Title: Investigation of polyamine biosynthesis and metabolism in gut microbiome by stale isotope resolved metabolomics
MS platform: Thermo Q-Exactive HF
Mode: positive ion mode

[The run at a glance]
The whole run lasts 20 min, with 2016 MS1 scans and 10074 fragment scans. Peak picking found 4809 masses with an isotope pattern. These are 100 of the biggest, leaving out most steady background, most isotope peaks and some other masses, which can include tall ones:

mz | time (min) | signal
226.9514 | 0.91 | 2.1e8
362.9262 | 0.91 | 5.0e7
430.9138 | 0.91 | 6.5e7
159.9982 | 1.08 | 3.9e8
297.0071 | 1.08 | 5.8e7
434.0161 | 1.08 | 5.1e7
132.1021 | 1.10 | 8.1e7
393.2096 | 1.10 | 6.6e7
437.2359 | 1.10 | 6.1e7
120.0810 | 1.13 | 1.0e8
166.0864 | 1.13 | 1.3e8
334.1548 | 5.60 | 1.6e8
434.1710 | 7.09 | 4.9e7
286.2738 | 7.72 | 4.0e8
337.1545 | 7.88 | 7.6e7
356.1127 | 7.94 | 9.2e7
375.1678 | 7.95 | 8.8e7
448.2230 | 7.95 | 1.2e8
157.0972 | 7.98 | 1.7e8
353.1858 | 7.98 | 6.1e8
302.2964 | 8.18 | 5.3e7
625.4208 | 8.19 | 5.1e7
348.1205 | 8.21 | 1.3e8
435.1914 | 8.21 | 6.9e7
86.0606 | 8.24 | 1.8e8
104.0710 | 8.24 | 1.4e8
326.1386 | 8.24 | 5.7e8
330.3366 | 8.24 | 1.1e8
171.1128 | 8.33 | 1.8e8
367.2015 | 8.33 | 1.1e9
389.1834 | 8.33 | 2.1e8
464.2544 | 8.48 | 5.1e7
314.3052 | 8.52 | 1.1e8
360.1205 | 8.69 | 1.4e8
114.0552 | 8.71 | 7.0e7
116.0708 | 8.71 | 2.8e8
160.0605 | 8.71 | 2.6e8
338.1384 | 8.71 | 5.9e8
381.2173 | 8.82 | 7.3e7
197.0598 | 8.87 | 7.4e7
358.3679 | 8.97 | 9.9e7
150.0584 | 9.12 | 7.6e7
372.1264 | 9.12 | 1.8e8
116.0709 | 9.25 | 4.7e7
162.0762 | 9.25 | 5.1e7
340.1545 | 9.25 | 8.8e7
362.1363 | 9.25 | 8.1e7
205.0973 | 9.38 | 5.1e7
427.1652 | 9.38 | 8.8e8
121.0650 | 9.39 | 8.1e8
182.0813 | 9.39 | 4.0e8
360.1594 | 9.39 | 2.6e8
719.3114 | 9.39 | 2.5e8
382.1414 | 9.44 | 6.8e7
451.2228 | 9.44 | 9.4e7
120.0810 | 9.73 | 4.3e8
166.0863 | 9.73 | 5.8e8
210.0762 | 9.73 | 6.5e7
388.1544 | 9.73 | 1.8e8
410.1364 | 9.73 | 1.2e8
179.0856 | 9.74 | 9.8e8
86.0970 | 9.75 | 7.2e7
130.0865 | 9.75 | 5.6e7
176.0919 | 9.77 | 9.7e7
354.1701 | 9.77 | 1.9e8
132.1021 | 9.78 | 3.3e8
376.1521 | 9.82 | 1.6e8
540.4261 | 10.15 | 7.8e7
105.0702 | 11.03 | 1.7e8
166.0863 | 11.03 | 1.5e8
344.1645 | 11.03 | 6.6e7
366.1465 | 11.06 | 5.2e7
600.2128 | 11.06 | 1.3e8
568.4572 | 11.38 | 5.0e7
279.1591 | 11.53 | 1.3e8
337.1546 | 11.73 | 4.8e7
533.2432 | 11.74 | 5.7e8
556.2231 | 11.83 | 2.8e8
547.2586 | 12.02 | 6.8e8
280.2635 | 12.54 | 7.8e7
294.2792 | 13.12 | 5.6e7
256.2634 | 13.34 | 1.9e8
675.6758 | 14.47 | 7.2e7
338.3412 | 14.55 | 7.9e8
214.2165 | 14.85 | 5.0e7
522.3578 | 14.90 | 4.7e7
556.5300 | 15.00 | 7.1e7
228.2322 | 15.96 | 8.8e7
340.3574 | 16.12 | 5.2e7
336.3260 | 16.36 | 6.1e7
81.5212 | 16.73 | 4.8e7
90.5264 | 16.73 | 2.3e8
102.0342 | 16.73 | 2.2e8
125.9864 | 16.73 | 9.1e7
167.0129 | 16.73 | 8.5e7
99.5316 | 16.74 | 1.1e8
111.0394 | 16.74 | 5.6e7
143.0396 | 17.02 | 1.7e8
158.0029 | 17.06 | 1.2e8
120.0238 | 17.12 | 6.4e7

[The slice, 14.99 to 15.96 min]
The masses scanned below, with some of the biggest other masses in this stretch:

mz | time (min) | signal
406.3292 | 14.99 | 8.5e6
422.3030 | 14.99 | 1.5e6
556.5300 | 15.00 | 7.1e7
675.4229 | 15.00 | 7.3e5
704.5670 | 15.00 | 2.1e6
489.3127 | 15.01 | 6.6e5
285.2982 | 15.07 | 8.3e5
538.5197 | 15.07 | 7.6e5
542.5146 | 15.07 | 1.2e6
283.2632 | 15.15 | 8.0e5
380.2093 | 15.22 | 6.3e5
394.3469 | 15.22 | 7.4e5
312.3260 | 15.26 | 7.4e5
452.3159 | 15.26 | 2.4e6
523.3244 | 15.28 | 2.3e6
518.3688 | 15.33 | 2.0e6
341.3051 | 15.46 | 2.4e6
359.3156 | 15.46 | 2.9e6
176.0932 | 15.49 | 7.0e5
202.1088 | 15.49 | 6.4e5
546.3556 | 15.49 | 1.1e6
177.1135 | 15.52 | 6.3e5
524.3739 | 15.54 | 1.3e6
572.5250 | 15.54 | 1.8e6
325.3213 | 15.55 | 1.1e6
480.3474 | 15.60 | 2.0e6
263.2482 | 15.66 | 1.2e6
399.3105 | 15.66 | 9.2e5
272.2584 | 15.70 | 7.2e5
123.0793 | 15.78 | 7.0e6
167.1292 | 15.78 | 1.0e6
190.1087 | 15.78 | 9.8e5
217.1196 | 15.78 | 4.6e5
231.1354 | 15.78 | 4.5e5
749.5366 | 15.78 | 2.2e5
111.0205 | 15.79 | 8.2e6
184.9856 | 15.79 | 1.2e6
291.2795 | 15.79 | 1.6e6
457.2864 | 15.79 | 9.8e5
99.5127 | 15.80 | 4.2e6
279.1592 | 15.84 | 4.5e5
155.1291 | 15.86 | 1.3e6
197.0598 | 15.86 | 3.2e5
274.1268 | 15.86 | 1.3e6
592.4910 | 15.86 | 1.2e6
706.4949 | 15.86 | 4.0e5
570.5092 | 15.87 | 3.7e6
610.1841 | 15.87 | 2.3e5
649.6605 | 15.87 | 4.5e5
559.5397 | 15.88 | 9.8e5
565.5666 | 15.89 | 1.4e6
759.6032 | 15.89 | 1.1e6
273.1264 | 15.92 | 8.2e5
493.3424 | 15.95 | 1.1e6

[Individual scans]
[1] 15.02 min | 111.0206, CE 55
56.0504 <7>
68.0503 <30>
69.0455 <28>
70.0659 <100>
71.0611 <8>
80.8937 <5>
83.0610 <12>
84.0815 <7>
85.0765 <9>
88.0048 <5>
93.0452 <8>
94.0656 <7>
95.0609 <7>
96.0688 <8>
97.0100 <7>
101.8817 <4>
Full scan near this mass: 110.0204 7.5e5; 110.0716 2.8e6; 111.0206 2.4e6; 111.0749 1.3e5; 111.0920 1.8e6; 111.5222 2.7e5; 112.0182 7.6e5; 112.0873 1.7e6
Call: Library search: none. Formula: undetermined.

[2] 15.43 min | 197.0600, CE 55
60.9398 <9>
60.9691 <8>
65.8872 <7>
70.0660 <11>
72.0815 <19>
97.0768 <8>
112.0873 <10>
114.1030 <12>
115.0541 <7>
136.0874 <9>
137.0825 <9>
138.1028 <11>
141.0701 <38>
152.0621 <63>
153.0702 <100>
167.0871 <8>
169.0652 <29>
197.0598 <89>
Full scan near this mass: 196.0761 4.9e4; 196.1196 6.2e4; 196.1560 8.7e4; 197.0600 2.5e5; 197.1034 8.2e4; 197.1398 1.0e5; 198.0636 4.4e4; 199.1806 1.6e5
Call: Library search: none. Formula: undetermined. Mass differences fit CO to 169.0652, CO2 to 153.0702. By mass alone: 141.0701 C11H9+, 137.0825 C6H9N4+, 136.0874 C7H10N3+, 72.0815 C4H10N+, 70.0660 C4H8N+.

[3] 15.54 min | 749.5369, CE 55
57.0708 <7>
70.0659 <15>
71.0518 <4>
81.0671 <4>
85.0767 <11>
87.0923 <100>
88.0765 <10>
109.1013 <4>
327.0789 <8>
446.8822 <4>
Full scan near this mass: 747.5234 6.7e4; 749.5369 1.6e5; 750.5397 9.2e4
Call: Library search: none. Formula: undetermined. By mass alone: 88.0765 C4H10NO+, 87.0923 C4H11N2+, 85.0767 C4H9N2+, 70.0659 C4H8N+. Possible markers: 70.0659 (proline immonium).

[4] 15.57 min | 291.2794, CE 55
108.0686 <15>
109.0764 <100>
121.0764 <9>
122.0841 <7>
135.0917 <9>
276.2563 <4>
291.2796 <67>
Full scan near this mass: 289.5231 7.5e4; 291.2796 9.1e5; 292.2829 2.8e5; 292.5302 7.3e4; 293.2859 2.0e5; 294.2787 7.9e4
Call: Composition C19H35N2+; not identified further.
Peak assignments: 108.0686 C6H8N2+• | 109.0764 C6H9N2+ | 121.0764 C7H9N2+ | 135.0917 C8H11N2+ | 291.2796 C19H35N2+ (precursor)

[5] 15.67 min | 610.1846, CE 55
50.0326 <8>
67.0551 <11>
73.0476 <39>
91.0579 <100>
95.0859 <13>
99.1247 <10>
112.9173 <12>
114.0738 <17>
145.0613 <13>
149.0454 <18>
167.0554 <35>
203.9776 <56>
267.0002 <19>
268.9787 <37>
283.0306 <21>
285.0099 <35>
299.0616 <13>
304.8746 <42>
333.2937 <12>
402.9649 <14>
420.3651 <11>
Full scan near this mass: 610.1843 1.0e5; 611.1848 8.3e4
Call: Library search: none. Formula: undetermined. By mass alone: 149.0454 C5H9O5+, 145.0613 C5H9N2O3+, 95.0859 C7H11+.

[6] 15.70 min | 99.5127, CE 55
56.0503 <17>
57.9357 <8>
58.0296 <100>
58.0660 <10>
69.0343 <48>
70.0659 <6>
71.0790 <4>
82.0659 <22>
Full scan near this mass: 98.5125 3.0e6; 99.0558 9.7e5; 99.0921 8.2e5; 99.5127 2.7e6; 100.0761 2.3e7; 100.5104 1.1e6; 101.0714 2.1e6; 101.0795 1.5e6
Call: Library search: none. Formula: undetermined. The spectrum may be mixed.

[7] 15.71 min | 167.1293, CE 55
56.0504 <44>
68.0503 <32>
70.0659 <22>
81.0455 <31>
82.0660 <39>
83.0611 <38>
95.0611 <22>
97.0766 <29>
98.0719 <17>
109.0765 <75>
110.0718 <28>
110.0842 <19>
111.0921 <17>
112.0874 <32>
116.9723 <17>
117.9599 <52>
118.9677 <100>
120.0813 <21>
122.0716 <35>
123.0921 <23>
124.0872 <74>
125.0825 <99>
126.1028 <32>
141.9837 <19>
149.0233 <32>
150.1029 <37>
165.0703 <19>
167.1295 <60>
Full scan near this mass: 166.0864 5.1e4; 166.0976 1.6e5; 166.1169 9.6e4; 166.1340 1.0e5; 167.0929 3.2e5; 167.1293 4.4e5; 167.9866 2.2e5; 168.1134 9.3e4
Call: Tentative composition C8H15N4+.
Peak assignments: 56.0504 C3H6N+ | 68.0503 C4H6N+ loss of C4H9N3 | 70.0659 C4H8N+ loss of C4H7N3 | 81.0455 C4H5N2+ loss of C4H10N2 | 82.0660 C5H8N+ loss of C3H7N3 | 83.0611 C4H7N2+ loss of C4H8N2 | 95.0611 C5H7N2+ loss of C3H8N2 | 97.0766 C5H9N2+ loss of C3H6N2 | 98.0719 C4H8N3+ loss of C4H7N | 109.0765 C6H9N2+ loss of C2H6N2 | 110.0718 C5H8N3+ loss of C3H7N | 111.0921 C6H11N2+ loss of C2H4N2 | 112.0874 C5H10N3+ loss of C3H5N | 122.0716 C6H8N3+ loss of C2H7N | 123.0921 C7H11N2+ loss of CH4N2 | 124.0872 C6H10N3+ loss of C2H5N | 125.0825 C5H9N4+ loss of C3H6 | 126.1028 C6H12N3+ loss of C2H3N | 150.1029 C8H12N3+ loss of NH3 | 167.1295 C8H15N4+ (precursor)

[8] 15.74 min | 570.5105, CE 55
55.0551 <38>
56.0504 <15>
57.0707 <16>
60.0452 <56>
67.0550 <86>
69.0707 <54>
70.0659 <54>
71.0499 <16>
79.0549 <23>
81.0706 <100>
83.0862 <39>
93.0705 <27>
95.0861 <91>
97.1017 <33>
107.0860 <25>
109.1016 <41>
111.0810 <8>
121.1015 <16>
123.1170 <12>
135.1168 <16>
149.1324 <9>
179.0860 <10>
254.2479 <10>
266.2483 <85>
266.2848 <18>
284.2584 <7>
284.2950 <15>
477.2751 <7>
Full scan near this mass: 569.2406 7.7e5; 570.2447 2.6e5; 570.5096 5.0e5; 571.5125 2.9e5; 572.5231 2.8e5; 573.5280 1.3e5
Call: Probably Cer 34:1;O4, C34H67NO5, as [M+H]+.
Peak assignments: 55.0551 C4H7+ | 56.0504 C3H6N+ | 57.0707 C4H9+ | 60.0452 C2H6NO+ | 67.0550 C5H7+ | 69.0707 C5H9+ | 70.0659 C4H8N+ | 71.0499 C4H7O+ | 79.0549 C6H7+ | 81.0706 C6H9+ | 83.0862 C6H11+ | 93.0705 C7H9+ | 95.0861 C7H11+ | 97.1017 C7H13+ | 107.0860 C8H11+ | 109.1016 C8H13+ | 111.0810 C7H11O+ | 121.1015 C9H13+ | 123.1170 C9H15+ | 135.1168 C10H15+ | 149.1324 C11H17+ | 266.2483 C17H32NO+ | 266.2848 C18H36N+

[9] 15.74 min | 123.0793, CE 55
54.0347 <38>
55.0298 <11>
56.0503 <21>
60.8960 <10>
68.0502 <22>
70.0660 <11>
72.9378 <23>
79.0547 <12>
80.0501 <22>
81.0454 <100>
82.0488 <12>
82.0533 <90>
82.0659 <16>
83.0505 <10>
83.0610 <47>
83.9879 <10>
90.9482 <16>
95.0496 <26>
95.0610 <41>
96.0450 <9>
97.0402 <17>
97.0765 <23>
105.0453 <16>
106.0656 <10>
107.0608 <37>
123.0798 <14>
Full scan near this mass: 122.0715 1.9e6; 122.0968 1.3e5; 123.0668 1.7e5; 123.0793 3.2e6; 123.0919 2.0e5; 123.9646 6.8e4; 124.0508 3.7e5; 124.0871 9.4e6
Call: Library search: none. Formula: undetermined. Mass differences fit C2H4 to 95.0496. By mass alone: 107.0608 C6H7N2+, 95.0610 C5H7N2+, 95.0496 C6H7O+, 83.0610 C4H7N2+, 82.0659 C5H8N+, 81.0454 C4H5N2+, 80.0501 C5H6N+, 79.0547 C6H7+, 70.0660 C4H8N+, 68.0502 C4H6N+, 55.0298 C2H3N2+.

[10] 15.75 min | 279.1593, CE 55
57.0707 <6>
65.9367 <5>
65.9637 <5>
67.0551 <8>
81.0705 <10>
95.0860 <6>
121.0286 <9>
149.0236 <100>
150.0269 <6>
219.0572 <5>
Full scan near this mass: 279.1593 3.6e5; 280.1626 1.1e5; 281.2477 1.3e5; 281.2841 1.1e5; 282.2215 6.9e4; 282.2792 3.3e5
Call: Ion C16H23O4+, likely [M+H]+ of C16H22O4; structure open. Likely class: Benzene and substituted derivatives.
Peak assignments: 57.0707 C4H9+ | 67.0551 C5H7+ | 81.0705 C6H9+ | 95.0860 C7H11+ | 121.0286 C7H5O2+ | 149.0236 C8H5O3+

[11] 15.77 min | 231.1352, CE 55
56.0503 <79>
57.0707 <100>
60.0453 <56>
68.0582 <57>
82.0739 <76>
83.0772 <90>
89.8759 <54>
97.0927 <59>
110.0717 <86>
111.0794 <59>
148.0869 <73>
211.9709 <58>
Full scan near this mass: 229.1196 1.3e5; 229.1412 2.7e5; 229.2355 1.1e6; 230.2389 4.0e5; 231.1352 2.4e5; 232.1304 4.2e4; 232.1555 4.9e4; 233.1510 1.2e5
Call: Tentative composition C11H15N6+. Another ion of the same compound would help confirm this.

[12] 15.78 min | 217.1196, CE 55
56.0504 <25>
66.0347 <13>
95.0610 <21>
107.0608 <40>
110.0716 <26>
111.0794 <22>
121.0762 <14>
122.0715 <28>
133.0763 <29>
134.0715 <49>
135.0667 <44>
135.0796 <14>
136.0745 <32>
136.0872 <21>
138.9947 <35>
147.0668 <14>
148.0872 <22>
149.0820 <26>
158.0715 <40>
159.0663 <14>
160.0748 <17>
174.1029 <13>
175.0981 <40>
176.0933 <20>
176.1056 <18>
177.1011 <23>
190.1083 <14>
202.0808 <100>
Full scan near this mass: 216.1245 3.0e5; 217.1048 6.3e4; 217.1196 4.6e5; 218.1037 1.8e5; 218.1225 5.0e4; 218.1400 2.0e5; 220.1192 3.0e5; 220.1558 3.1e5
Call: Composition C10H13N6+; not identified further. Another ion of the same compound would help confirm this.
Peak assignments: 56.0504 C3H6N+ | 66.0347 C4H4N+ | 95.0610 C5H7N2+ | 107.0608 C6H7N2+ | 110.0716 C5H8N3+ | 121.0762 C7H9N2+ loss of C3H4N4 | 122.0715 C6H8N3+ loss of C4H5N3 | 133.0763 C8H9N2+ loss of C2H4N4 | 134.0715 C7H8N3+ loss of C3H5N3 | 135.0667 C6H7N4+ loss of C4H6N2 | 135.0796 C7H9N3+• | 136.0745 C6H8N4+• | 136.0872 C7H10N3+ loss of C3H3N3 | 147.0668 C7H7N4+ loss of C3H6N2 | 148.0872 C8H10N3+ loss of C2H3N3 | 149.0820 C7H9N4+ loss of C3H4N2 | 158.0715 C9H8N3+ loss of CH5N3 | 159.0663 C8H7N4+ loss of C2H6N2 | 160.0748 C8H8N4+• | 175.0981 C9H11N4+ loss of CH2N2 | 176.0933 C8H10N5+ loss of C2H3N | 176.1056 C9H12N4+• | 177.1011 C8H11N5+•

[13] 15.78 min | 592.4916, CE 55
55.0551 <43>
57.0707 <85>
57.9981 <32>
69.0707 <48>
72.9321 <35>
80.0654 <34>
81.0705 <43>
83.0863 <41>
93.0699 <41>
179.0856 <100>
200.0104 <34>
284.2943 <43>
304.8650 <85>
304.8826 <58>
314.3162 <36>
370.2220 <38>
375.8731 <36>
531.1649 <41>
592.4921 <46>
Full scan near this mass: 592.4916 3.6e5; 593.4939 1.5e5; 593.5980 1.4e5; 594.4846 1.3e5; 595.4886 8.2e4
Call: Appears at about the same time as scan 8, and the two masses fit one molecule, C34H67NO5, as [M+H]+ there and [M+Na]+ here. The ion is then C34H67NNaO5+.

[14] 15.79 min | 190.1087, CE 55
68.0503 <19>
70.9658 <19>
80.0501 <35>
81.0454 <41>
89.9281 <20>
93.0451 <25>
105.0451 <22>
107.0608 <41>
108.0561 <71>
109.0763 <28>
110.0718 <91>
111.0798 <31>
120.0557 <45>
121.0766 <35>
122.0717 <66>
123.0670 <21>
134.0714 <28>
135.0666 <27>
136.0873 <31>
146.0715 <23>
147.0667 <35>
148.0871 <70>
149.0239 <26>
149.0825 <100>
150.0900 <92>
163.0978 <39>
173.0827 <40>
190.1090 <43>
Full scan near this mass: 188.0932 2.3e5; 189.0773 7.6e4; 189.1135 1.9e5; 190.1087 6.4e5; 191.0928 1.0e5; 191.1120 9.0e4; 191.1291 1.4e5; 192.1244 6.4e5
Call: Composition C9H12N5+; not identified further. A better scan would help confirm this.
Peak assignments: 68.0503 C4H6N+ | 80.0501 C5H6N+ | 81.0454 C4H5N2+ | 93.0451 C5H5N2+ loss of C4H7N3 | 105.0451 C6H5N2+ loss of C3H7N3 | 107.0608 C6H7N2+ loss of C3H5N3 | 108.0561 C5H6N3+ loss of C4H6N2 | 109.0763 C6H9N2+ loss of C3H3N3 | 110.0718 C5H8N3+ loss of C4H4N2 | 120.0557 C6H6N3+ loss of C3H6N2 | 121.0766 C7H9N2+ loss of C2H3N3 | 122.0717 C6H8N3+ loss of C3H4N2 | 123.0670 C5H7N4+ loss of C4H5N | 134.0714 C7H8N3+ loss of C2H4N2 | 135.0666 C6H7N4+ loss of C3H5N | 136.0873 C7H10N3+ loss of C2H2N2 | 146.0715 C8H8N3+ loss of CH4N2 | 147.0667 C7H7N4+ loss of C2H5N | 148.0871 C8H10N3+ loss of CH2N2 | 149.0825 C7H9N4+ loss of C2H3N | 150.0900 C7H10N4+• | 163.0978 C8H11N4+ loss of HCN | 173.0827 C9H9N4+ loss of NH3 | 190.1090 C9H12N5+ (precursor)

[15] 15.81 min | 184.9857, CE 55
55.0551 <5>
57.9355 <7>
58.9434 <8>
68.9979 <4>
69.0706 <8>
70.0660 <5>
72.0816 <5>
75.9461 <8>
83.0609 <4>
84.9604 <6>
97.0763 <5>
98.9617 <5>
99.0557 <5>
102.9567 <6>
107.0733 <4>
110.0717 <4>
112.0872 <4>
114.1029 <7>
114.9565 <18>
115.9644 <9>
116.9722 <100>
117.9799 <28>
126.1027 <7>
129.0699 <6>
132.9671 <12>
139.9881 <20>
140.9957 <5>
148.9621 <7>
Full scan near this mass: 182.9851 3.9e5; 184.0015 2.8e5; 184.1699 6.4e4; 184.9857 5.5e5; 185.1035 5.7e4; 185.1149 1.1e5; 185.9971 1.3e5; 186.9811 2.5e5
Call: Reads as inorganic or metal-containing ion. A better scan would help confirm this.

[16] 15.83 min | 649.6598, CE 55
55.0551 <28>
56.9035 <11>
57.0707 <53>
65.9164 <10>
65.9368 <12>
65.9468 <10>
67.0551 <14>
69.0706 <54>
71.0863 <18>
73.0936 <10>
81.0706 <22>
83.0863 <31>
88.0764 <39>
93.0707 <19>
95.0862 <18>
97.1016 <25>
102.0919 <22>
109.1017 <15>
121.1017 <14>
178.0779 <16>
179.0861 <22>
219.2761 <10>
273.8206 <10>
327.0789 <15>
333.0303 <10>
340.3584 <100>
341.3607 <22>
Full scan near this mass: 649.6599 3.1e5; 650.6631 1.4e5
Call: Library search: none. Formula: undetermined. By mass alone: 121.1017 C9H13+, 109.1017 C8H13+, 102.0919 C5H12NO+, 97.1016 C7H13+, 95.0862 C7H11+, 93.0707 C7H9+, 88.0764 C4H10NO+, 83.0863 C6H11+, 81.0706 C6H9+, 71.0863 C5H11+, 69.0706 C5H9+, 67.0551 C5H7+.

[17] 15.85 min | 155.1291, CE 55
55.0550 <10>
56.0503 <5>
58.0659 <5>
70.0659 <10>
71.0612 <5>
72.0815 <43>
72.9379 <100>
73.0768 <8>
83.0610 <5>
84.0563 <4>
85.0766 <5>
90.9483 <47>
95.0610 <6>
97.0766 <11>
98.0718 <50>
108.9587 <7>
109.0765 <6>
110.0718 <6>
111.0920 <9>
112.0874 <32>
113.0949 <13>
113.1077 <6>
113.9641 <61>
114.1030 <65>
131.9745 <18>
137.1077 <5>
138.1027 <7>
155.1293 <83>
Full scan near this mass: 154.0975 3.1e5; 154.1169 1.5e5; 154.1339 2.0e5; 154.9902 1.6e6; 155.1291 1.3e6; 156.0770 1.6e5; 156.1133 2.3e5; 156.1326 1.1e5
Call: Composition C7H15N4+; not identified further. The spectrum may be mixed.
Peak assignments: 55.0550 C4H7+ | 56.0503 C3H6N+ loss of C4H9N3 | 58.0659 C3H8N+ loss of C4H7N3 | 70.0659 C4H8N+ loss of C3H7N3 | 71.0612 C3H7N2+ loss of C4H8N2 | 72.0815 C4H10N+ loss of C3H5N3 | 73.0768 C3H9N2+ loss of C4H6N2 | 83.0610 C4H7N2+ loss of C3H8N2 | 84.0563 C3H6N3+ loss of C4H9N | 85.0766 C4H9N2+ loss of C3H6N2 | 95.0610 C5H7N2+ loss of C2H8N2 | 97.0766 C5H9N2+ loss of C2H6N2 | 98.0718 C4H8N3+ loss of C3H7N | 109.0765 C6H9N2+ loss of CH6N2 | 110.0718 C5H8N3+ loss of C2H7N | 111.0920 C6H11N2+ loss of CH4N2 | 112.0874 C5H10N3+ loss of C2H5N | 113.1077 C6H13N2+ loss of CH2N2 | 114.1030 C5H12N3+ loss of C2H3N | 138.1027 C7H12N3+ loss of NH3 | 155.1293 C7H15N4+ (precursor)

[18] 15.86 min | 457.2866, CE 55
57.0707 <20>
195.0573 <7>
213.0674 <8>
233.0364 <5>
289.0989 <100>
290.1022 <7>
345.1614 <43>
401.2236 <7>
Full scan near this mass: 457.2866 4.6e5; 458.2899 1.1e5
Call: Ion C28H42O3P+, likely [M+H]+ of C28H41O3P; structure open.

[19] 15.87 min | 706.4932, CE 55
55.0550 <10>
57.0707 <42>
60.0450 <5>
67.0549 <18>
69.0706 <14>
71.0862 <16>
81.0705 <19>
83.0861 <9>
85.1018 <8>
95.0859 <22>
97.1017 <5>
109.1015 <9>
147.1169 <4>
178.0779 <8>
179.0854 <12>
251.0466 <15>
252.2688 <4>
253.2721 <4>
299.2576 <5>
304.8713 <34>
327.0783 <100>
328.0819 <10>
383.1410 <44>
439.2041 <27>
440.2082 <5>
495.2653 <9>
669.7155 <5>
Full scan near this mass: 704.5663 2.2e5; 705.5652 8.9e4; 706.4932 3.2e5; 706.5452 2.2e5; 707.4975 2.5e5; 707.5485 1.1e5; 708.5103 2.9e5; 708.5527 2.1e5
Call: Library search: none. Formula: undetermined. By mass alone: 109.1015 C8H13+, 97.1017 C7H13+, 95.0859 C7H11+, 85.1018 C6H13+, 83.0861 C6H11+, 81.0705 C6H9+, 71.0862 C5H11+, 69.0706 C5H9+, 67.0549 C5H7+, 60.0450 C2H6NO+, 57.0707 C4H9+.

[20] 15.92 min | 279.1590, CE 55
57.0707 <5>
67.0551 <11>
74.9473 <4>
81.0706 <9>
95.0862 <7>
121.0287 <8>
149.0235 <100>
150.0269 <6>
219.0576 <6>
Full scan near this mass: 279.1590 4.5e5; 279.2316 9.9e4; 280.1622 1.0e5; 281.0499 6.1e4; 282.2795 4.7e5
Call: Ion C16H23O4+, likely [M+H]+ of C16H22O4; structure open. Likely class: Benzene and substituted derivatives.
Peak assignments: 57.0707 C4H9+ | 67.0551 C5H7+ | 81.0706 C6H9+ | 95.0862 C7H11+ | 121.0287 C7H5O2+ | 149.0235 C8H5O3+

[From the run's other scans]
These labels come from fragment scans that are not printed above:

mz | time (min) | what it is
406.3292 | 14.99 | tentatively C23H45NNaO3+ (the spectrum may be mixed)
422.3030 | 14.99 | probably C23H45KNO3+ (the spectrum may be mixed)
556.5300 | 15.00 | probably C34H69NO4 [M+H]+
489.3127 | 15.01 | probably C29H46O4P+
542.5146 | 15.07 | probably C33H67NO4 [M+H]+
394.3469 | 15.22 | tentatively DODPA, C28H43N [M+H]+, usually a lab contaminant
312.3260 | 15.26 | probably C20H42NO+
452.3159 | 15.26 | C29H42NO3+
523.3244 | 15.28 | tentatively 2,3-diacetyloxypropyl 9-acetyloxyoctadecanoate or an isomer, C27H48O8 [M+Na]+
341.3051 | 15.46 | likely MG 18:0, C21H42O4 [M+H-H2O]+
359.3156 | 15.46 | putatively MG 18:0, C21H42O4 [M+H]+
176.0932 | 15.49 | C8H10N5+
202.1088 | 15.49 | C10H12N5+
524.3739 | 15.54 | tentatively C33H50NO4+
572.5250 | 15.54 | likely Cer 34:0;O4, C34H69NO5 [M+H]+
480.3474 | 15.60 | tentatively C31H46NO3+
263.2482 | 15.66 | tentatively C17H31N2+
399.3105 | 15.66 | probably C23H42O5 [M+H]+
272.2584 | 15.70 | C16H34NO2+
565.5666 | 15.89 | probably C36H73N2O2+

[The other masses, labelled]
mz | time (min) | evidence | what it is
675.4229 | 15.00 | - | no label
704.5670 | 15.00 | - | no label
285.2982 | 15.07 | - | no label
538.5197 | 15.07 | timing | probably [M+H-H2O]+ of the molecule that gives 556.5300 (C34H69NO4)
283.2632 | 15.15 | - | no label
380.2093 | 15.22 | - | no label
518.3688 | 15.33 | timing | probably [M+NH4]+ of the molecule that gives 523.3244 (C27H48O8)
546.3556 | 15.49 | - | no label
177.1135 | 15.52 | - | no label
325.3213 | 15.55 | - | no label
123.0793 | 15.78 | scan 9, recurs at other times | no label (perhaps background, or a peak's tail)
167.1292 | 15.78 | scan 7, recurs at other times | tentatively C8H15N4+ (perhaps background, or a peak's tail)
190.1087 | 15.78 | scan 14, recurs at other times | probably C9H12N5+ (perhaps background, or a peak's tail)
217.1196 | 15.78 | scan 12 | probably C10H13N6+
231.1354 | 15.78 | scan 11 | tentatively C11H15N6+
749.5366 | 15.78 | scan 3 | no label
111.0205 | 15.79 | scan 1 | no label
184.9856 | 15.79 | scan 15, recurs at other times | probably an inorganic or metal-containing ion (perhaps background, or a peak's tail)
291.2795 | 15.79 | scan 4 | C19H35N2+
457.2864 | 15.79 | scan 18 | probably C28H41O3P [M+H]+
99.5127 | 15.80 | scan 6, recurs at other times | no label (perhaps background, or a peak's tail)
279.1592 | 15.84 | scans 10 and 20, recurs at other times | probably C16H22O4 [M+H]+ (perhaps background, or a peak's tail)
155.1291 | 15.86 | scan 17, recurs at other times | C7H15N4+ (the spectrum may be mixed) (perhaps background, or a peak's tail)
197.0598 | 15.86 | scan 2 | no label
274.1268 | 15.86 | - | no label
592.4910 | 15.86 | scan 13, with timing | probably [M+Na]+ of the molecule that gives 570.5092 (likely Cer 34:1;O4)
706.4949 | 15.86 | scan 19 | no label
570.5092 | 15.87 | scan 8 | likely Cer 34:1;O4, C34H67NO5 [M+H]+
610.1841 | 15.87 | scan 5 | no label
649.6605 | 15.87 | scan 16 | no label
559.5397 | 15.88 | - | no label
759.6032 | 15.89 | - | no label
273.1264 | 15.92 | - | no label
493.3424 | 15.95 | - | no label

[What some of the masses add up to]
- At 15.00 min, 2 masses probably come from one molecule, C34H69NO4: 556.5300 [M+H]+ and 538.5197 [M+H-H2O]+.
- At 15.28 min, 2 masses probably come from one molecule, tentatively 2,3-diacetyloxypropyl 9-acetyloxyoctadecanoate or an isomer (C27H48O8): 523.3244 [M+Na]+ and 518.3688 [M+NH4]+.
- At 15.87 min, 2 masses probably come from one molecule, likely Cer 34:1;O4 (C34H67NO5): 570.5092 [M+H]+ and 592.4910 [M+Na]+.